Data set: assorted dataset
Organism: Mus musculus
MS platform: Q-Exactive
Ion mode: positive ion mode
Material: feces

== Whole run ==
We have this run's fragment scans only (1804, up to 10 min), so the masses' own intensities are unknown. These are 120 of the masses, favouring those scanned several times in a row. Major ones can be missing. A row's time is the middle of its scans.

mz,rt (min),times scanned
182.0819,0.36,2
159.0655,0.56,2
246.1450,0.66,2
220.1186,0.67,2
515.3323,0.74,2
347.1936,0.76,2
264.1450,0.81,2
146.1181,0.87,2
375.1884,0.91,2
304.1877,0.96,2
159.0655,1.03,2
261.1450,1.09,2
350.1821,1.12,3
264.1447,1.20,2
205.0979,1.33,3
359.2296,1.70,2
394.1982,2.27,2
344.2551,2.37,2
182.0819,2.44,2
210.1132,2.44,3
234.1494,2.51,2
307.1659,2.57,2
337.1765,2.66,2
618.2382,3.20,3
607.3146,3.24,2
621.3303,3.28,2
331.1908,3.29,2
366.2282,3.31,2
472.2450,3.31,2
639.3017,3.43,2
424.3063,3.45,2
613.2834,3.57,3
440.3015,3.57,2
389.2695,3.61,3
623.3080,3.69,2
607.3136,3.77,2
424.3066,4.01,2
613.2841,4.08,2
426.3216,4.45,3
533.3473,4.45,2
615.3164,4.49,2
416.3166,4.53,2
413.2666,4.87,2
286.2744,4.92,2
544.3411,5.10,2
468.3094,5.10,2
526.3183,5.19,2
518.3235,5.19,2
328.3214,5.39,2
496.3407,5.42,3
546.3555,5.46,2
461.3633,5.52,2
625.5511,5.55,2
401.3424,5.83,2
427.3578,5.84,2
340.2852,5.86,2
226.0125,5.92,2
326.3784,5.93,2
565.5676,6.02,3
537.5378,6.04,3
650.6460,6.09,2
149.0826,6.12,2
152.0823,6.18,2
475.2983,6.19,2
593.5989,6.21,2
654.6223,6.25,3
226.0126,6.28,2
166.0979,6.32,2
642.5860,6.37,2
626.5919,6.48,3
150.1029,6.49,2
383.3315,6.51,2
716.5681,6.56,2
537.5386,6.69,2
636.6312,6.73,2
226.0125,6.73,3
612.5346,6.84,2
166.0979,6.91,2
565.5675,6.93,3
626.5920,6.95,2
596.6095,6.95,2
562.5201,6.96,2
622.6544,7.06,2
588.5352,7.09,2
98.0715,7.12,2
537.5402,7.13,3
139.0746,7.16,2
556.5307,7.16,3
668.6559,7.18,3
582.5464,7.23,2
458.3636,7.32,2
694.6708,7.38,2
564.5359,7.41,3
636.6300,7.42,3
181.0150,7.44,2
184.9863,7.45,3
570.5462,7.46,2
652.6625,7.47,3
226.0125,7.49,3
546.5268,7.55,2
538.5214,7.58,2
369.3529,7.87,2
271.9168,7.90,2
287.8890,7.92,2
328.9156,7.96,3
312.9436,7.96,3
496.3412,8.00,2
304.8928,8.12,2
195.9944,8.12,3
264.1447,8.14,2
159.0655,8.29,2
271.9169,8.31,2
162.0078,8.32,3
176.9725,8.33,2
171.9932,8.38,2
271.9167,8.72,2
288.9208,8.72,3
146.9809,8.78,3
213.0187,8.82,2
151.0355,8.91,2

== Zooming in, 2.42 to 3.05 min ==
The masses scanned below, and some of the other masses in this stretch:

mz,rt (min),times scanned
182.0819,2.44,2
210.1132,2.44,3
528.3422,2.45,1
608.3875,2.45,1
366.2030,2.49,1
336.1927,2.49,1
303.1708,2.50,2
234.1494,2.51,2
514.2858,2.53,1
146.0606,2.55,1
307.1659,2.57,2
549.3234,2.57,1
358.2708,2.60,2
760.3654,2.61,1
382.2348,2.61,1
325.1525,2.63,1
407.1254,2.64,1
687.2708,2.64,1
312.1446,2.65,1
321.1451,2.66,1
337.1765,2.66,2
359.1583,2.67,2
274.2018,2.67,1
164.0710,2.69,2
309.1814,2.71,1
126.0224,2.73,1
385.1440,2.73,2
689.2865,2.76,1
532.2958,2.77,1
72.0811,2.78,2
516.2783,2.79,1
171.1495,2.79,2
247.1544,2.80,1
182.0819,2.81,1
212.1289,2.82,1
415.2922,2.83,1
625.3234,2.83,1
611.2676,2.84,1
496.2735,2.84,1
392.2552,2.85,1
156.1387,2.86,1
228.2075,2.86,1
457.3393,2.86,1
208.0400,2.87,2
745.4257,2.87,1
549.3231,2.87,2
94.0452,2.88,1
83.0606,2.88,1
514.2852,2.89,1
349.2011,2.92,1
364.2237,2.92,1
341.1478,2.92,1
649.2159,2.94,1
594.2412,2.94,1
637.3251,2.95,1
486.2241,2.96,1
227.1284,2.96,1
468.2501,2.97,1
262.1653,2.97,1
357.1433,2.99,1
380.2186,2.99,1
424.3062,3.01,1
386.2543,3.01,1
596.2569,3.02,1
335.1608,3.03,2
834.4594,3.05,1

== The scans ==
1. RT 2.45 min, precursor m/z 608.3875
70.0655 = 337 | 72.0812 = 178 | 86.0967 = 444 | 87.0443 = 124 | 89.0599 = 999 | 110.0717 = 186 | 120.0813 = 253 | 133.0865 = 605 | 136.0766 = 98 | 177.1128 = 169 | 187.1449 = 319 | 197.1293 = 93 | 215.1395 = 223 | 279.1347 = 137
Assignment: Best ion formula, uncertain: C26H58NO14+.
Peak assignments: 177.1128 = C8H17O4+; 133.0865 = C6H13O3+; 89.0599 = C4H9O2+; 87.0443 = C4H7O2+

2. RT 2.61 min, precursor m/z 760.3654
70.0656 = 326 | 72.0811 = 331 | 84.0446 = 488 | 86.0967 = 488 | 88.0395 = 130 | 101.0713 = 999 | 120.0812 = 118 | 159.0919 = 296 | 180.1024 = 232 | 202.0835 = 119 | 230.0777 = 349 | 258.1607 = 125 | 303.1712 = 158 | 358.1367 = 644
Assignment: Ion C34H50N9O11+, likely [M+H]+ of C34H49N9O11; structure open. This scan alone may not settle the call.
Peak assignments: 303.1712 = C17H23N2O3+; 258.1607 = C15H20N3O+; 230.0777 = C8H12N3O5+; 180.1024 = C10H14NO2+; 159.0919 = C10H11N2+; 120.0812 = C8H10N+; 101.0713 = C4H9N2O+; 88.0395 = C3H6NO2+; 86.0967 = C5H12N+; 84.0446 = C4H6NO+; 72.0811 = C4H10N+; 70.0656 = C4H8N+
Chance of each structure for C34H49N9O11 [M+H]+: CC(C)C(NC(=O)C(NC(=O)C(Cc1c[nH]c2ccccc12)NC(=O)C(CCC(N)=O)NC(=O)C(CC(=O)O)NC(=O)C(N)CC(N)=O)C(C)C)C(=O)O (in silico) 16%; none of these 84%

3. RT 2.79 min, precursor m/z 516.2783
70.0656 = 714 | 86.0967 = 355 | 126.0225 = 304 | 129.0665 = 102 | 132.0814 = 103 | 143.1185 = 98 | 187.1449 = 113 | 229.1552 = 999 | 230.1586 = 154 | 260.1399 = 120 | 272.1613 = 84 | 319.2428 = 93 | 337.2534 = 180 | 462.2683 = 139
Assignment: Low-mass fragments fit 143.1185 C7H15N2O+, 132.0814 C9H10N+, 129.0665 C5H9N2O2+, 86.0967 C5H12N+, 70.0656 C4H8N+.

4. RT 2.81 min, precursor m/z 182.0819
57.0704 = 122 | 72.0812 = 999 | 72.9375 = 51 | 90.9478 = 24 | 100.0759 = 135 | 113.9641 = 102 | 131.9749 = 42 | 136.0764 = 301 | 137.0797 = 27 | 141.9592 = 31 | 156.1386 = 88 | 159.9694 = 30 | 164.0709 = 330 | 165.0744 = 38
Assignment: Ion formula C9H12NO3+; adduct and structure open.

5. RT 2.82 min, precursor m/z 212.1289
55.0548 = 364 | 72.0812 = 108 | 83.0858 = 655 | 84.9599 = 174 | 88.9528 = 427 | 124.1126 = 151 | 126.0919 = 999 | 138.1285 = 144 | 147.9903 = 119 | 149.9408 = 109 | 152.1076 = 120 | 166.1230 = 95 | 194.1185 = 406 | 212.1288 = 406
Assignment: Ion C11H18NO3+, likely [M+H]+ of C11H17NO3; structure open.
Peak assignments: 212.1288 = precursor; 194.1185 = C11H16NO2+ (loss of H2O); 166.1230 = C10H16NO+ (loss of CH2O2); 152.1076 = C9H14NO+ (loss of C2H4O2); 138.1285 = C9H16N+ (loss of C2H2O3); 126.0919 = C7H12NO+ (loss of C4H6O2); 124.1126 = C8H14N+ (loss of C3H4O3); 83.0858 = C6H11+; 72.0812 = C4H10N+; 55.0548 = C4H7+

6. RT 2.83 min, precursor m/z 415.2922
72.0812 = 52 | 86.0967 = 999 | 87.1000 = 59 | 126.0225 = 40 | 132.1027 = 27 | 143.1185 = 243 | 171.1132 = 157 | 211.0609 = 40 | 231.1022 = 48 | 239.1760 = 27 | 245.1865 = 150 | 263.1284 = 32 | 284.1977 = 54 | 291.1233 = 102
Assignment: Tentatively CC(C)CC(NC(=O)C(CC(C)C)NC(=O)C(NC(=O)C(C)N)C(C)C)C(=O)O or a related isomer (C20H38N4O5, [M+H]+).
Peak assignments: 284.1977 = C14H26N3O3+; 245.1865 = C12H25N2O3+; 171.1132 = C8H15N2O2+; 143.1185 = C7H15N2O+; 86.0967 = C5H12N+; 72.0812 = C4H10N+

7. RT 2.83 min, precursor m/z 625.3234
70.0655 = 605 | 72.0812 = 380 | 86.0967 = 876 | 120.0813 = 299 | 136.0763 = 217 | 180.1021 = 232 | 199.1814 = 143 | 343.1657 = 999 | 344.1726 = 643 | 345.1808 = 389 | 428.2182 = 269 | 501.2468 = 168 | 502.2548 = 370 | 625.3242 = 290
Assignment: Best ion formula, uncertain: C33H45N4O8+. This ion alone may not settle the call.
Peak assignments: 625.3242 = precursor; 502.2548 = C26H36N3O7+; 501.2468 = C26H35N3O7+•; 428.2182 = C23H30N3O5+; 345.1808 = C19H25N2O4+; 344.1726 = C16H26NO7+; 343.1657 = C19H23N2O4+; 199.1814 = C11H23N2O+; 180.1021 = C10H14NO2+; 136.0763 = C8H10NO+; 120.0813 = C8H10N+; 86.0967 = C5H12N+; 72.0812 = C4H10N+; 70.0655 = C4H8N+

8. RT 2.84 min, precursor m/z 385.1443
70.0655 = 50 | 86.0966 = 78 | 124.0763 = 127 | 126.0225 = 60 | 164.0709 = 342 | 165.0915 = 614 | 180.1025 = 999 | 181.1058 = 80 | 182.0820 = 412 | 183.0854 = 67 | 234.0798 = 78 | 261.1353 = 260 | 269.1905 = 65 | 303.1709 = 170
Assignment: Low-mass fragments fit 124.0763 C7H10NO+, 86.0966 C5H12N+, 70.0655 C4H8N+.

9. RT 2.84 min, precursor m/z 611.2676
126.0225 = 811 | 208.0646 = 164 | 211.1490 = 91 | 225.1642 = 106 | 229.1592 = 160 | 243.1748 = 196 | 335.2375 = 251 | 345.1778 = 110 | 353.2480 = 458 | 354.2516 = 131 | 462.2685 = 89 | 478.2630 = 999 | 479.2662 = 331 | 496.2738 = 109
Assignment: Ion C26H47N2O10S2+, likely [M+NH4]+ of C26H43NO10S2; structure open.
Peak assignments: 345.1778 = C13H29O10+; 243.1748 = C17H23O+; 229.1592 = C16H21O+; 225.1642 = C17H21+; 211.1490 = C16H19+; 208.0646 = C7H14NO4S+; 126.0225 = C2H8NO3S+
Chance of each structure for C26H43NO10S2 [M+NH4]+: Taurocholenate sulfate, CC(C=CC(=O)NCCS(=O)(=O)O)C1CCC2C3C(O)CC4CC(OS(=O)(=O)O)CCC4(C)C3CC(O)C12C 10%; CC(CCC(=O)NCCS(=O)(=O)O)C1CCC2C3C(OS(=O)(=O)O)CC4CC(=O)CCC4(C)C3CC(O)C12C (in silico) 7%; CC(CCC(=O)NCCS(=O)(=O)O)C1CCC2C3C(O)CC4CC(=O)CCC4(C)C3CC(OS(=O)(=O)O)C12C (in silico) 4%; none of these 79%

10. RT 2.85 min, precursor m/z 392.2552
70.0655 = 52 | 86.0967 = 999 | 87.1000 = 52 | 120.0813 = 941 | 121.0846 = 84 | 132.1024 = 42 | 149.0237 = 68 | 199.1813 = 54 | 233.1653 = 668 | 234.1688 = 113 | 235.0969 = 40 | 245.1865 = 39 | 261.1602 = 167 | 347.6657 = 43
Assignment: Ion C21H34N3O4+, likely [M+H]+ of C21H33N3O4; structure open.
Peak assignments: 261.1602 = C15H21N2O2+; 233.1653 = C14H21N2O+; 199.1813 = C11H23N2O+; 149.0237 = C8H5O3+; 132.1024 = C6H14NO2+; 120.0813 = C8H10N+; 86.0967 = C5H12N+; 70.0655 = C4H8N+
Chance of each structure for C21H33N3O4 [M+H]+: Leu-Leu-Phe, CC(C)CC(N)C(=O)NC(CC(C)C)C(=O)NC(Cc1ccccc1)C(=O)O 14%; Ile-Leu-Phe, CCC(C)C(N)C(=O)NC(CC(C)C)C(=O)NC(Cc1ccccc1)C(=O)O 5%; Ile-Ile-Phe, CCC(C)C(N)C(=O)NC(C(=O)NC(Cc1ccccc1)C(=O)O)C(C)CC 4%; Leu-Ile-Phe, CCC(C)C(NC(=O)C(N)CC(C)C)C(=O)NC(Cc1ccccc1)C(=O)O 3%; none of these 74%

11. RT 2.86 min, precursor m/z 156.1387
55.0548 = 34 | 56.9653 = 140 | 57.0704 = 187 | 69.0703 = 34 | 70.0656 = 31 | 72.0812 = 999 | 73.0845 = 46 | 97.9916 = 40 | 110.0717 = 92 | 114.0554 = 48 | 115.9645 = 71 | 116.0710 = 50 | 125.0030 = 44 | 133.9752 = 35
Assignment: Ion C9H18NO+, likely [M+H]+ of C9H17NO; structure open.
Peak assignments: 72.0812 = C4H10N+ (loss of C5H8O); 57.0704 = C4H9+ (loss of C5H9NO)
Chance of each structure: Imagabalin, CCCC(C)CC(N)CC(=O)O as [M+H-H2O]+ 5%; 3-methyl-N-(2-methylprop-2-enyl)butanamide, C=C(C)CNC(=O)CC(C)C as [M+H]+ 3%; 1-pyrrolidin-1-ylpentan-1-one, CCCCC(=O)N1CCCC1 as [M+H]+ 3%; none of these 89%

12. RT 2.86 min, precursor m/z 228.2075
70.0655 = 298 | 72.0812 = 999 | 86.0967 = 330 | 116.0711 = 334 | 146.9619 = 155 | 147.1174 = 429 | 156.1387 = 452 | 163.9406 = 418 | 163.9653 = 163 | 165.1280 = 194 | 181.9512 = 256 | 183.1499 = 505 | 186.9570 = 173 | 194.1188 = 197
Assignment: Best ion formula, uncertain: C12H26N3O+. The call may need more than this one scan.

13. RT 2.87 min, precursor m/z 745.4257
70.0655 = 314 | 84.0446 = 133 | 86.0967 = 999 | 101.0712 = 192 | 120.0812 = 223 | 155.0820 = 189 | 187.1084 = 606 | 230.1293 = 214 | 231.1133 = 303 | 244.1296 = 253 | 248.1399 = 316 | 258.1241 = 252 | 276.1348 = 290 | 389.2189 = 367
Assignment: Best ion formula, uncertain: C36H57N8O9+.
Peak assignments: 276.1348 = C14H18N3O3+; 258.1241 = C14H16N3O2+; 248.1399 = C13H18N3O2+; 244.1296 = C10H18N3O4+; 231.1133 = C13H15N2O2+; 230.1293 = C13H16N3O+; 187.1084 = C8H15N2O3+; 155.0820 = C7H11N2O2+; 120.0812 = C8H10N+; 101.0712 = C4H9N2O+; 86.0967 = C5H12N+; 84.0446 = C4H6NO+; 70.0655 = C4H8N+

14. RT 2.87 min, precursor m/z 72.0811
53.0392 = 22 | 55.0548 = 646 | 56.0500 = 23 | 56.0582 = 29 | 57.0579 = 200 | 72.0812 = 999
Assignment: Best ion formula, uncertain: C4H10N+.
Peak assignments: 72.0812 = precursor; 55.0548 = C4H7+ (loss of NH3)

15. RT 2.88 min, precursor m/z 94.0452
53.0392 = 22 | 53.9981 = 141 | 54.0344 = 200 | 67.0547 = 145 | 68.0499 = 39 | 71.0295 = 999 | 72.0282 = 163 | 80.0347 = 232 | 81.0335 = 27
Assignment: Unassigned.

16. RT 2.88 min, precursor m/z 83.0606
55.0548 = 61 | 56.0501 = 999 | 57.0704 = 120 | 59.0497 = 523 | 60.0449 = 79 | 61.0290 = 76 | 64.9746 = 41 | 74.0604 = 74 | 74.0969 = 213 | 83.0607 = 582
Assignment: Tentatively Fomepizole, Cc1cn[nH]c1 (C4H6N2, [M+H]+). Likely class: Azoles.
Peak assignments: 83.0607 = precursor; 56.0501 = C3H6N+ (loss of HCN)
Chance of each structure for C4H6N2 [M+H]+: Fomepizole, Cc1cn[nH]c1 63%; 4-methylimidazole, Cc1cnc[nH]1 6%; none of these 31%

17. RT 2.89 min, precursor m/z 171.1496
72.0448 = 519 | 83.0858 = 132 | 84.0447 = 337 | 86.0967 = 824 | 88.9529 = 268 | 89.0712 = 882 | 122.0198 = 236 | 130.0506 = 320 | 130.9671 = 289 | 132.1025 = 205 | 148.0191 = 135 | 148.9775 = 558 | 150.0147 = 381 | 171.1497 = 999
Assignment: Ion formula C9H19N2O+; adduct and structure open. This scan alone may not settle the call.

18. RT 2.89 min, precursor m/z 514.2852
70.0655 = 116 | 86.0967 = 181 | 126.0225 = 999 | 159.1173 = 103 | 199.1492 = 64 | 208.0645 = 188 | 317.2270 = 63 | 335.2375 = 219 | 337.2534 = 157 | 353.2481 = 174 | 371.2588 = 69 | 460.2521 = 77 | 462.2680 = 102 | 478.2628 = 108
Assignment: Ion C26H44NO7S+, likely [M+H]+ of C26H43NO7S; structure open.
Peak assignments: 478.2628 = C26H40NO5S+ (loss of 2 H2O); 460.2521 = C26H38NO4S+ (loss of 3 H2O); 371.2588 = C24H35O3+; 353.2481 = C24H33O2+; 337.2534 = C24H33O+; 335.2375 = C24H31O+; 317.2270 = C24H29+; 208.0645 = C7H14NO4S+; 199.1492 = C15H19+; 159.1173 = C12H15+; 126.0225 = C2H8NO3S+; 86.0967 = C5H12N+; 70.0655 = C4H8N+
Chance of each structure for C26H43NO7S [M+H]+: 7-oxo-taurodeoxycholate, CC(CCC(=O)NCCS(=O)(=O)O)C1CCC2C3C(=O)CC4CC(O)CCC4(C)C3CC(O)C12C 11%; CC(CCC(=O)NCCS(=O)(=O)O)C1CCC2C3C(=O)C(O)C4CC(O)CCC4(C)C3CCC12C (in silico) 6%; none of these 83%

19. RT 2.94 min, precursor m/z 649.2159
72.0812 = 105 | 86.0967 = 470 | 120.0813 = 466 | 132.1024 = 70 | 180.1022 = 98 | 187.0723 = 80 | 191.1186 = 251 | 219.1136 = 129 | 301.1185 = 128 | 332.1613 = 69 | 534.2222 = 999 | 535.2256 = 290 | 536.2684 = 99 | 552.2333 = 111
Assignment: Low-mass fragments fit 132.1024 C6H14NO2+, 120.0813 C8H10N+, 86.0967 C5H12N+, 72.0812 C4H10N+.

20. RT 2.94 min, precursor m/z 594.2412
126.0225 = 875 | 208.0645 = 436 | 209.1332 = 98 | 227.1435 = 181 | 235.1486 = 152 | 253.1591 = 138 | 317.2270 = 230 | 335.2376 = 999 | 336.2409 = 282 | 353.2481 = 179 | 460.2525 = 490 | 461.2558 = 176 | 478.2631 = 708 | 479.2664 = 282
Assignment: Ion C26H44NO10S2+, likely [M+H]+ of C26H43NO10S2; structure open. Likely class: Steroids and steroid derivatives.
Peak assignments: 353.2481 = C24H33O2+; 335.2376 = C24H31O+; 317.2270 = C24H29+; 253.1591 = C18H21O+; 235.1486 = C18H19+; 227.1435 = C16H19O+; 209.1332 = C16H17+; 208.0645 = C7H14NO4S+; 126.0225 = C2H8NO3S+
Chance of each structure for C26H43NO10S2 [M+H]+: CC(CCC(=O)NCCS(=O)(=O)O)C1CCC2C3C(OS(=O)(=O)O)CC4CC(=O)CCC4(C)C3CC(O)C12C (in silico) 10%; CC(CCC(=O)NCCS(=O)(=O)O)C1CCC2C3C(=O)CC4CC(OS(=O)(=O)O)CCC4(C)C3CC(O)C12C (in silico) 4%; CC(CCC(=O)NCCS(=O)(=O)O)C1CCC2C3C(O)CC4CC(=O)CCC4(C)C3CC(OS(=O)(=O)O)C12C (in silico) 3%; none of these 83%

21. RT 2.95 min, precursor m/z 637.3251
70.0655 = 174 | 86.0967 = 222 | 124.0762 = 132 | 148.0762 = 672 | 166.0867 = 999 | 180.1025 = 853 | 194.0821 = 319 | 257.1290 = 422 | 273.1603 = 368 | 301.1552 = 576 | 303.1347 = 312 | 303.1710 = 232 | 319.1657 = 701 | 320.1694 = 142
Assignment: Best ion formula, uncertain: C34H45N4O8+. This ion alone may not settle the call.
Peak assignments: 319.1657 = C17H23N2O4+; 303.1710 = C17H23N2O3+; 303.1347 = C16H19N2O4+; 301.1552 = C17H21N2O3+; 273.1603 = C16H21N2O2+; 257.1290 = C15H17N2O2+; 194.0821 = C10H12NO3+; 180.1025 = C10H14NO2+; 166.0867 = C9H12NO2+; 148.0762 = C9H10NO+; 124.0762 = C7H10NO+; 86.0967 = C5H12N+; 70.0655 = C4H8N+

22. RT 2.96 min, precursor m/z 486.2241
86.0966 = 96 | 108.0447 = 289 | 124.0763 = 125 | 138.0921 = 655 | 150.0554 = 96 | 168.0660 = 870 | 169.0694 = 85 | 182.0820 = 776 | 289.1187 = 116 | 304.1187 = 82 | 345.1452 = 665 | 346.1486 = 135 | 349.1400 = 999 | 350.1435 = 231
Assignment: Low-mass fragments fit 168.0660 C8H10NO3+, 138.0921 C8H12NO+, 124.0763 C7H10NO+, 108.0447 C6H6NO+, 86.0966 C5H12N+. Ranked ion formulas (unconfirmed): C25H32N3O7+ 0.42.

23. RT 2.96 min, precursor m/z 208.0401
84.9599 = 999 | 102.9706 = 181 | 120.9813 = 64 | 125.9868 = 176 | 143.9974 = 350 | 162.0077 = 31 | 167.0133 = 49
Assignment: Probably not a sample metabolite as such: calcium adduct ion, CaC7H10N3O2+.

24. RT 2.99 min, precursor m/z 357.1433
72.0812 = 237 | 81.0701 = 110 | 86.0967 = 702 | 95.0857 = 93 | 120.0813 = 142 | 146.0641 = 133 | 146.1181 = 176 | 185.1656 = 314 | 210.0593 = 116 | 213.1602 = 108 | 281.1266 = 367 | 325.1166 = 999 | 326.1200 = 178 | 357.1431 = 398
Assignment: Ion C17H22N2NaO5+, likely [M+Na]+ of C17H22N2O5; structure open. This ion alone may not settle the call.
Peak assignments: 357.1431 = precursor; 325.1166 = C16H18N2NaO4+ (loss of CH4O); 281.1266 = C15H18N2NaO2+ (loss of C2H4O3); 146.1181 = C7H16NO2+; 120.0813 = C8H10N+; 95.0857 = C7H11+; 86.0967 = C5H12N+; 81.0701 = C6H9+; 72.0812 = C4H10N+

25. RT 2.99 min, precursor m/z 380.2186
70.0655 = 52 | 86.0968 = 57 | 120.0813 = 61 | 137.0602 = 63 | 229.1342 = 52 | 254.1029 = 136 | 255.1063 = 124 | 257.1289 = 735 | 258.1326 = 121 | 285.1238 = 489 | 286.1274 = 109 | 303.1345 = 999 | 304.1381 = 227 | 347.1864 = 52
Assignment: Best ion formula, uncertain: C19H30N3O5+.
Peak assignments: 303.1345 = C16H19N2O4+; 285.1238 = C16H17N2O3+; 254.1029 = C12H16NO5+; 229.1342 = C14H17N2O+; 137.0602 = C8H9O2+; 120.0813 = C8H10N+; 86.0968 = C5H12N+; 70.0655 = C4H8N+

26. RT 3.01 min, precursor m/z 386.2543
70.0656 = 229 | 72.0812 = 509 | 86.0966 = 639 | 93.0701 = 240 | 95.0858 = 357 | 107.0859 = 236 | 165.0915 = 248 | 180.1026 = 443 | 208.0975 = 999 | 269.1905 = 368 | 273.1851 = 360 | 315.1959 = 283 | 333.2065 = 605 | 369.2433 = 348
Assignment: Best ion formula, uncertain: C20H36NO6+.
Peak assignments: 333.2065 = C20H29O4+ (loss of 2 H2O + NH3); 315.1959 = C20H27O3+; 273.1851 = C18H25O2+; 269.1905 = C19H25O+; 208.0975 = C11H14NO3+; 180.1026 = C10H14NO2+; 165.0915 = C10H13O2+; 107.0859 = C8H11+; 95.0858 = C7H11+; 93.0701 = C7H9+

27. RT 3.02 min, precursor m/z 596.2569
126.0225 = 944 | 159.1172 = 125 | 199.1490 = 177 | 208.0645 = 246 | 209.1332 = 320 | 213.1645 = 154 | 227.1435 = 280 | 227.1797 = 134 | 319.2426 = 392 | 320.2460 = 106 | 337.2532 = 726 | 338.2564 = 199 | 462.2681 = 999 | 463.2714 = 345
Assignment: Ion formula C26H46NO10S2+; adduct and structure open. Likely class: Steroids and steroid derivatives.
Peak assignments: 337.2532 = C24H33O+; 319.2426 = C24H31+; 227.1797 = C17H23+; 227.1435 = C16H19O+; 213.1645 = C16H21+; 209.1332 = C16H17+; 208.0645 = C7H14NO4S+; 199.1490 = C15H19+; 159.1172 = C12H15+; 126.0225 = C2H8NO3S+

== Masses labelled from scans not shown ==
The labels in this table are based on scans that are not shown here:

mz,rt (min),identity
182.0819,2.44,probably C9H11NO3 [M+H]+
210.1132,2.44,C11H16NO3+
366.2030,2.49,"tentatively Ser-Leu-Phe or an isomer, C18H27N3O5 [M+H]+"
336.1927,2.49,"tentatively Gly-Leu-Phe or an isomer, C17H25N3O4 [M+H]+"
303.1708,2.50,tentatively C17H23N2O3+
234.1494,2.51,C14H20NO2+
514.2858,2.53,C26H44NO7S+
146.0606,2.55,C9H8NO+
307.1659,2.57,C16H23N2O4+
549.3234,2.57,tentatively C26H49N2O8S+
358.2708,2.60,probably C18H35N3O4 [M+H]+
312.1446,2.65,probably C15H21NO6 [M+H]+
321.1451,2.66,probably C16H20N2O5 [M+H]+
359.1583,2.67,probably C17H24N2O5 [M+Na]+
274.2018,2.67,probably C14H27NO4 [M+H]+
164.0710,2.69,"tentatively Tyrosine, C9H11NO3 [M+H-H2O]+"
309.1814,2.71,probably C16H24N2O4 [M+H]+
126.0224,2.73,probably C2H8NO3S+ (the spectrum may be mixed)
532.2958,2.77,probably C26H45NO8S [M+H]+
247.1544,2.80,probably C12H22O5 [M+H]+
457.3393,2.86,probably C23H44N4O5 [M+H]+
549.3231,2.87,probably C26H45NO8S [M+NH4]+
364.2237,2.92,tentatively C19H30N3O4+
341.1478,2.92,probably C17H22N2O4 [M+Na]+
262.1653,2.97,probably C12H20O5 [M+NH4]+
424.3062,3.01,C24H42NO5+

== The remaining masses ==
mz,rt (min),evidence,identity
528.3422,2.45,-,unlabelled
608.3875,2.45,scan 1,tentatively C26H58NO14+
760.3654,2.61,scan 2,probably C34H49N9O11 [M+H]+
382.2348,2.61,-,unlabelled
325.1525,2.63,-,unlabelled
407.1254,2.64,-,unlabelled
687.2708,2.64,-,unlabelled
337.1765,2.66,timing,probably [M+H]+ of the molecule that gives 359.1583 (C17H24N2O5)
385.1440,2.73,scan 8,unlabelled
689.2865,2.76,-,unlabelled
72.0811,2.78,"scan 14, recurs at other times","tentatively C4H10N+ (perhaps background, or a peak's tail)"
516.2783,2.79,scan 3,unlabelled
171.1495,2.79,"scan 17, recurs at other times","probably C9H19N2O+ (perhaps background, or a peak's tail)"
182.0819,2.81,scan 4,probably C9H12NO3+
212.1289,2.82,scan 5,probably C11H17NO3 [M+H]+
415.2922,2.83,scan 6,"tentatively CC(C)CC(NC(=O)C(CC(C)C)NC(=O)C(NC(=O)C(C)N)C(C)C)C(=O)O or an isomer, C20H38N4O5 [M+H]+"
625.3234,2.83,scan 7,tentatively C33H45N4O8+
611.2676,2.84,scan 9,probably C26H43NO10S2 [M+NH4]+
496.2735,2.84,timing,probably [M+H-H2O]+ of the molecule that gives 514.2852 (C26H43NO7S)
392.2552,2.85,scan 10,probably C21H33N3O4 [M+H]+
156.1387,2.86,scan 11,probably C9H17NO [M+H]+
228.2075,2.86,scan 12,tentatively C12H26N3O+
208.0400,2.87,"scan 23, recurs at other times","probably a calcium adduct ion (perhaps background, or a peak's tail)"
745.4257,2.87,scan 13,tentatively C36H57N8O9+
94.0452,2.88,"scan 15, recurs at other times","unlabelled (perhaps background, or a peak's tail)"
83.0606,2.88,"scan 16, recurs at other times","tentatively Fomepizole, C4H6N2 [M+H]+ (perhaps background, or a peak's tail)"
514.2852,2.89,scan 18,probably C26H43NO7S [M+H]+
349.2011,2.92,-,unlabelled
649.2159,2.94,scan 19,unlabelled
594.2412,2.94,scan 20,probably C26H43NO10S2 [M+H]+
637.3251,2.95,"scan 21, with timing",probably [2M+H]+ of the molecule that gives 341.1478 (C17H22N2O4)
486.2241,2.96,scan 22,unlabelled
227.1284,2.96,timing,probably [M+H-H2O]+ of the molecule that gives 262.1653 (C12H20O5)
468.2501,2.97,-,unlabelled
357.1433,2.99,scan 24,probably C17H22N2O5 [M+Na]+
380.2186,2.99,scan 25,tentatively C19H30N3O5+
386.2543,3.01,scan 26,tentatively C20H36NO6+
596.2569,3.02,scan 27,C26H46NO10S2+
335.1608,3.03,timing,probably [M+H]+ of the molecule that gives 357.1433 (C17H22N2O5)
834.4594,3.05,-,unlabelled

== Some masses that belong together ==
- At 2.67 min, 2 masses probably come from one molecule, C17H24N2O5: 359.1583 [M+Na]+ and 337.1765 [M+H]+.
- At 2.89 min, 2 masses probably come from one molecule, C26H43NO7S: 514.2852 [M+H]+ and 496.2735 [M+H-H2O]+.
- At 2.92 min, 2 masses probably come from one molecule, C17H22N2O4: 341.1478 [M+Na]+ and 637.3251 [2M+H]+.
- At 2.97 min, 2 masses probably come from one molecule, C12H20O5: 262.1653 [M+NH4]+ and 227.1284 [M+H-H2O]+.
- At 2.99 min, 2 masses probably come from one molecule, C17H22N2O5: 357.1433 [M+Na]+ and 335.1608 [M+H]+.